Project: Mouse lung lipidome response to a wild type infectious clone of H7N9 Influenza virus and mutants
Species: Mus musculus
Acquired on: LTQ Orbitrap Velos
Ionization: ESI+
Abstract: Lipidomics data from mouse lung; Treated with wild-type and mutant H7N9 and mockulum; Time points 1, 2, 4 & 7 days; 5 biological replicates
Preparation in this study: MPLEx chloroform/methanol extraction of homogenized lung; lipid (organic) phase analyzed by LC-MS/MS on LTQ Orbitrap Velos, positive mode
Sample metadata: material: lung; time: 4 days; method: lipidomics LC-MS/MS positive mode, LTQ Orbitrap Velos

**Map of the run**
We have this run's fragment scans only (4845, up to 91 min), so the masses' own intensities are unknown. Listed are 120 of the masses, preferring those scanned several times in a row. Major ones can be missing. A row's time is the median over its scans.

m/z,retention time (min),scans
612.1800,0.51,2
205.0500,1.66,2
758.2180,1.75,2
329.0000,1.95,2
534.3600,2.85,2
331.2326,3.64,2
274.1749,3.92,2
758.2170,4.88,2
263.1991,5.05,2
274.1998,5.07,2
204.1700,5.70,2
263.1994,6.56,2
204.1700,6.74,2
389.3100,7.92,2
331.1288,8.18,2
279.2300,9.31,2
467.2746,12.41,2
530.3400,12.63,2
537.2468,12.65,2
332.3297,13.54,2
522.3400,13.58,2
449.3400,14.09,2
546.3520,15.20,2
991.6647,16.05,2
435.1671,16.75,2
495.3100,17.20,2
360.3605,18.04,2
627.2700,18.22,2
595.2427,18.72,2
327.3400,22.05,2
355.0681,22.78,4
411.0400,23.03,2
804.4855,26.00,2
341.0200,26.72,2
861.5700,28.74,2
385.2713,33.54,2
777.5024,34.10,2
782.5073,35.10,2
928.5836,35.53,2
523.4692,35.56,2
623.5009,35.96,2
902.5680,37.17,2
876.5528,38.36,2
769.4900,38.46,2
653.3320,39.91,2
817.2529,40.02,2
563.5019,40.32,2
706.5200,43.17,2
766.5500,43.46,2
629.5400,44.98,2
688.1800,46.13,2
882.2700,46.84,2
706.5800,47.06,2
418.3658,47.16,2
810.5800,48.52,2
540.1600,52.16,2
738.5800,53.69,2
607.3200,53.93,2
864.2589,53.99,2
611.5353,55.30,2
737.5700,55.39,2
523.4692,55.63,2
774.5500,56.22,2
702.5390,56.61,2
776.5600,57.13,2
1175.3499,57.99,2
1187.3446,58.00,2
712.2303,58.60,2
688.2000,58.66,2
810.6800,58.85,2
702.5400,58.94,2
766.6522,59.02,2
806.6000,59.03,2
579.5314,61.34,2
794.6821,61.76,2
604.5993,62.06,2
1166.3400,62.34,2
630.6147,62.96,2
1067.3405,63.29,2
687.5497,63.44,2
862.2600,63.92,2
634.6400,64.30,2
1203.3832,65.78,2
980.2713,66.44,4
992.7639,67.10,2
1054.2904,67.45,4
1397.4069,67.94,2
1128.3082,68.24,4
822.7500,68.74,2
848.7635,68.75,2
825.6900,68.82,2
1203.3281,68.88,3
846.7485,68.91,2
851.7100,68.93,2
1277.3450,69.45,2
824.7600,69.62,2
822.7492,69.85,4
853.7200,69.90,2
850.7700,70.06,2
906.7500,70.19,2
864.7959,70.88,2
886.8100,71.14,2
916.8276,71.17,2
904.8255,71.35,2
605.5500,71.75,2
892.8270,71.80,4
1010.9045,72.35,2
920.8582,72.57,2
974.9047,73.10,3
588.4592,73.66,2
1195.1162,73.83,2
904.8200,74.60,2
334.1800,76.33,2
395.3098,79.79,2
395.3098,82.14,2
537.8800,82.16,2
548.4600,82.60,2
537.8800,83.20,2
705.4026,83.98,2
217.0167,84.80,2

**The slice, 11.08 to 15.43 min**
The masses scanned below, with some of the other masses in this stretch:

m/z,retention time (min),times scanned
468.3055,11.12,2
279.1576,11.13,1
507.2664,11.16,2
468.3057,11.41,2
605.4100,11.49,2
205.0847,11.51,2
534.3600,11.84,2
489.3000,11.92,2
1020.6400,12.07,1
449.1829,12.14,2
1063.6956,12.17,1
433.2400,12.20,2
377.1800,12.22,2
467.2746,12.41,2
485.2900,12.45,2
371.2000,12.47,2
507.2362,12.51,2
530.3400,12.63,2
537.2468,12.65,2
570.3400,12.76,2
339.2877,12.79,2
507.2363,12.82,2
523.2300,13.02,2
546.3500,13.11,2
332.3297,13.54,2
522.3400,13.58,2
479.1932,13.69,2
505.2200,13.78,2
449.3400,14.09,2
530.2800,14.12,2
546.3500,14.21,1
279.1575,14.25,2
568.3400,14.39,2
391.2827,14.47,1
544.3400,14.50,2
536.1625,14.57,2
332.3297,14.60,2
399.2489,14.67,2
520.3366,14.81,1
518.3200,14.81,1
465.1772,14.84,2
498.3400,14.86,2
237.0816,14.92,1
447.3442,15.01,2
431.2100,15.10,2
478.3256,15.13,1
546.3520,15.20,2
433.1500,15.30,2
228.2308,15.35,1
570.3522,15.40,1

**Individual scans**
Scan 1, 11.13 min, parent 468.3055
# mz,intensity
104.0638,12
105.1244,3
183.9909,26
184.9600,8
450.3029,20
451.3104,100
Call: Ion formula C22H47NO7P+; adduct and structure open. This scan alone may not settle the call. Some main peaks are unassigned, so the spectrum may be mixed.

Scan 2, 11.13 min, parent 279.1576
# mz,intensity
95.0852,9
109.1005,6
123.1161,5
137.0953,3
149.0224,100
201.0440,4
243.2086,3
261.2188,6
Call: Ion C16H23O4+, likely [M+H]+ of C16H22O4; structure open. Estimated probability 0.95. Class: Benzene and substituted derivatives.
Annotated peaks:
- m/z 95.0852 C7H11+
- m/z 109.1005 C8H13+
- m/z 123.1161 C9H15+
- m/z 149.0224 C8H5O3+

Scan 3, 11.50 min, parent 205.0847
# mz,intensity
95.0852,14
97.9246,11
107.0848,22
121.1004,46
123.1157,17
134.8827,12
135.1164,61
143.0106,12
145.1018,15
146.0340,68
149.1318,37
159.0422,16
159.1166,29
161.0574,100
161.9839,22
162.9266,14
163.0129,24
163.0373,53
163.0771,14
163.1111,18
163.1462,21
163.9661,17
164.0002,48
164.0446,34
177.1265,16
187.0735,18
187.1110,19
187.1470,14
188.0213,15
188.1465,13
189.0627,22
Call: Best ion formula, uncertain: C12H13O3+. This spectrum alone may not be enough to confirm it.

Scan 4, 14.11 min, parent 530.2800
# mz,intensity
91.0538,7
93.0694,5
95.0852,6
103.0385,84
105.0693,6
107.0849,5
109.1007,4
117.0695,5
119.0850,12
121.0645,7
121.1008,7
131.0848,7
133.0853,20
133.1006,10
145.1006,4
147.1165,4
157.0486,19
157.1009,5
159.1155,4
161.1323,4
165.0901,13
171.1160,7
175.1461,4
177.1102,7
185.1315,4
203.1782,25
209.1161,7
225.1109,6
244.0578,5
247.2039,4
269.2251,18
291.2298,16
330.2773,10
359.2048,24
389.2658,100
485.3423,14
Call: Small ions: 171.1160 C13H15+, 157.1009 C12H13+, 133.1006 C10H13+, 133.0853 C6H13O3+, 131.0848 C10H11+, 121.1008 C9H13+, 121.0645 C8H9O+, 119.0850 C9H11+, 117.0695 C9H9+, 107.0849 C8H11+, 105.0693 C8H9+, 103.0385 C4H7O3+, 95.0852 C7H11+, 93.0694 C7H9+, 91.0538 C7H7+. Often a marker: 133.0853 (polyethylene glycol unit); isomers are possible. No confident formula. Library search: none.

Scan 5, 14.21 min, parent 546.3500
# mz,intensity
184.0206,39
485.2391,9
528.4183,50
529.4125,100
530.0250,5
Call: Best ion formula, uncertain: C26H54NNaO7P+. Some main peaks are unassigned, so the spectrum may be mixed.

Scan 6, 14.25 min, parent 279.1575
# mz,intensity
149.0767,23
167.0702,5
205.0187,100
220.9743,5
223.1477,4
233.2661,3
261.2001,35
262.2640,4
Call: Ion formula C16H23O4+; adduct and structure open. This scan alone may not settle the call. Some main peaks are unassigned, so the spectrum may be mixed.

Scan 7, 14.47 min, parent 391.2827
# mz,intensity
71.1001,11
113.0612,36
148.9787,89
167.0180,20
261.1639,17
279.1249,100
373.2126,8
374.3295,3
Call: Best ion formula, uncertain: C24H39O4+. This scan alone may not settle the call. Some main peaks are unassigned, so the spectrum may be mixed.

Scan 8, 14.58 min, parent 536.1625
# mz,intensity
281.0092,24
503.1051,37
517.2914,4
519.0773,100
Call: Reads as siloxane background ion. This scan alone may not settle the call. Estimated probability 0.93.

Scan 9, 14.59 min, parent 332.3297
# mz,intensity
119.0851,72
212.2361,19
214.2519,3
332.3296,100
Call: Tentatively dodecyl-[(4-ethylphenyl)methyl]-dimethylazanium, CCCCCCCCCCCC[N+](C)(C)Cc1ccc(CC)cc1 or a related isomer (C23H42N, [M]+). Estimated probability 0.52. Class: Benzene and substituted derivatives.
Annotated peaks:
- m/z 119.0851 C9H11+
- m/z 212.2361 C14H30N+
- m/z 214.2519 C14H32N+
- m/z 332.3296 C23H42N+ (precursor)
Possible structures for C23H42N [M]+ (probability):
- 0.42 dodecyl-[(4-ethylphenyl)methyl]-dimethylazanium, CCCCCCCCCCCC[N+](C)(C)Cc1ccc(CC)cc1
- 0.58 none of these

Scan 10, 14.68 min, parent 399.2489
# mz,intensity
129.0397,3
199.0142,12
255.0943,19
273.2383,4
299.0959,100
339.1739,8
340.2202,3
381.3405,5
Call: Ion formula C18H40O7P+; adduct and structure open. This scan alone may not settle the call. Some main peaks are unassigned, so the spectrum may be mixed.

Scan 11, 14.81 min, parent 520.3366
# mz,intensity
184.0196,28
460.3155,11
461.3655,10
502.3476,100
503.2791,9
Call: Best ion formula, uncertain: C26H51NO7P+. This scan alone may not settle the call. Some main peaks are unassigned, so the spectrum may be mixed.

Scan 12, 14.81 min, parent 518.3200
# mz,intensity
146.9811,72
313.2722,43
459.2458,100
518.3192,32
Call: Ion C24H50NNaO7P+, likely [M+Na]+ of C24H50NO7P; structure open. Estimated probability 1.00. Class: Glycerophospholipids.
Annotated peaks:
- m/z 146.9811 C2H5NaO4P+
- m/z 313.2722 C19H37O3+
- m/z 459.2458 C21H41NaO7P+ (loss of C3H9N)
- m/z 518.3192 C24H50NNaO7P+ (precursor)

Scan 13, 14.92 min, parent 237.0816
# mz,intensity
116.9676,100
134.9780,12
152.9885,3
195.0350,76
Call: Reads as inorganic or metal-containing ion. Estimated probability 0.93.

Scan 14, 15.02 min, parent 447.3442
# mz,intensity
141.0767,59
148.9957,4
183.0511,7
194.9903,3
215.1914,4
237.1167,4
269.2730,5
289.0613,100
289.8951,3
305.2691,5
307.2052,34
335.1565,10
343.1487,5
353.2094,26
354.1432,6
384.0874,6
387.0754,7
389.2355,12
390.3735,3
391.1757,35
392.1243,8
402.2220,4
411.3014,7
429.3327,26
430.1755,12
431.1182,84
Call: Best ion formula, uncertain: C28H47O4+. Some main peaks are unassigned, so the spectrum may be mixed.

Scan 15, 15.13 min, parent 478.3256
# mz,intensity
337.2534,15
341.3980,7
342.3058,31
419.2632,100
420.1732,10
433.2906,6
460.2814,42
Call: Ion formula C24H49NO6P+; adduct and structure open. This scan alone may not settle the call.

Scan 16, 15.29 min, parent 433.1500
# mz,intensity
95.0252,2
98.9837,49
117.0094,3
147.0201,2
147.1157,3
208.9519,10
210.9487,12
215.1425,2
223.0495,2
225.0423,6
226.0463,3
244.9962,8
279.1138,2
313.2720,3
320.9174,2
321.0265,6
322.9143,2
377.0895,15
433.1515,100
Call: Mass differences fit C4H8 to 377.0895. Small ions: 147.1157 C11H15+. No confident formula. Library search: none.

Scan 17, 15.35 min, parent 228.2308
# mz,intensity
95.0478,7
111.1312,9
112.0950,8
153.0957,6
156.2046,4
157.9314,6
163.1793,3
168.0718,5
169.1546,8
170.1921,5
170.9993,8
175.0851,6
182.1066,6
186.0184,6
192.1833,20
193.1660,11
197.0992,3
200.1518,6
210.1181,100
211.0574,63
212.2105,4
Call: Best ion formula, uncertain: C14H30NO+. Some main peaks are unassigned, so the spectrum may be mixed.

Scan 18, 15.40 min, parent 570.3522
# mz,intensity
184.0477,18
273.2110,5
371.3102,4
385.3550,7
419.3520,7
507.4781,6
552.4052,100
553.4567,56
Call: Ion formula C30H53NO7P+; adduct and structure open. This scan alone may not settle the call. Some main peaks are unassigned, so the spectrum may be mixed.

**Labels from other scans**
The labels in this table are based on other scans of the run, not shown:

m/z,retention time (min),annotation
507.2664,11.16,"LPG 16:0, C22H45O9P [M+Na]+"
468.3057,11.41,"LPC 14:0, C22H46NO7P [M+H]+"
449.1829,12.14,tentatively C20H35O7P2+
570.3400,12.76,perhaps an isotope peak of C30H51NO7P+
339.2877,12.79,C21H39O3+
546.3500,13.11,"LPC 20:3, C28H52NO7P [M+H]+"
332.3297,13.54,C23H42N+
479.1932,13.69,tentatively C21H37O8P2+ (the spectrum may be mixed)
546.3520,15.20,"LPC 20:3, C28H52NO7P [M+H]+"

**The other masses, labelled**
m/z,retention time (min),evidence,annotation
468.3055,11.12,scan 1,probably C22H47NO7P+ (the spectrum may be mixed)
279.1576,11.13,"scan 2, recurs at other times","probably C16H22O4 [M+H]+ (perhaps background, or a peak's tail)"
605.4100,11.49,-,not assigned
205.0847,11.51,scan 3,tentatively C12H13O3+
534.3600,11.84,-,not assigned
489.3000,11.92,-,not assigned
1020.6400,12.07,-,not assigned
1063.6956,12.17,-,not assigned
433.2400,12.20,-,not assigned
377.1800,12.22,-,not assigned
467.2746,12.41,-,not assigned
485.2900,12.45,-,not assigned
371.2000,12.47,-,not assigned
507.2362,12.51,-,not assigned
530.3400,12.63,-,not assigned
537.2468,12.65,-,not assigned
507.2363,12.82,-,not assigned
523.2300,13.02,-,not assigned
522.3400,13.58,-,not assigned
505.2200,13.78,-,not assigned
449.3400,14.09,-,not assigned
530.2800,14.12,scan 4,not assigned
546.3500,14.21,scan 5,tentatively C26H54NNaO7P+ (the spectrum may be mixed)
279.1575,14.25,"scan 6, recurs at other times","probably C16H23O4+ (the spectrum may be mixed) (perhaps background, or a peak's tail)"
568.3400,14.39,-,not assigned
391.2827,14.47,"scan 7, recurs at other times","tentatively C24H39O4+ (the spectrum may be mixed) (perhaps background, or a peak's tail)"
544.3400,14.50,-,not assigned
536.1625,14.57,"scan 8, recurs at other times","probably a siloxane background ion (perhaps background, or a peak's tail)"
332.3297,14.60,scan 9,"tentatively dodecyl-[(4-ethylphenyl)methyl]-dimethylazanium or an isomer, C23H42N [M]+, usually a lab contaminant"
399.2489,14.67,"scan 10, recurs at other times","probably C18H40O7P+ (the spectrum may be mixed) (perhaps background, or a peak's tail)"
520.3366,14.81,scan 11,tentatively C26H51NO7P+ (the spectrum may be mixed)
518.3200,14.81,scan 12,probably C24H50NO7P [M+Na]+
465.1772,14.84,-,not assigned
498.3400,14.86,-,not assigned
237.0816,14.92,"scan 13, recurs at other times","probably an inorganic or metal-containing ion (perhaps background, or a peak's tail)"
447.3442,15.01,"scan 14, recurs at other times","tentatively C28H47O4+ (the spectrum may be mixed) (perhaps background, or a peak's tail)"
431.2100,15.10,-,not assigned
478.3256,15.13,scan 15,probably C24H49NO6P+
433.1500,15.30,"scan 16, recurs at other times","not assigned (perhaps background, or a peak's tail)"
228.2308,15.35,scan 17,tentatively C14H30NO+ (the spectrum may be mixed)
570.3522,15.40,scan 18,probably C30H53NO7P+ (the spectrum may be mixed)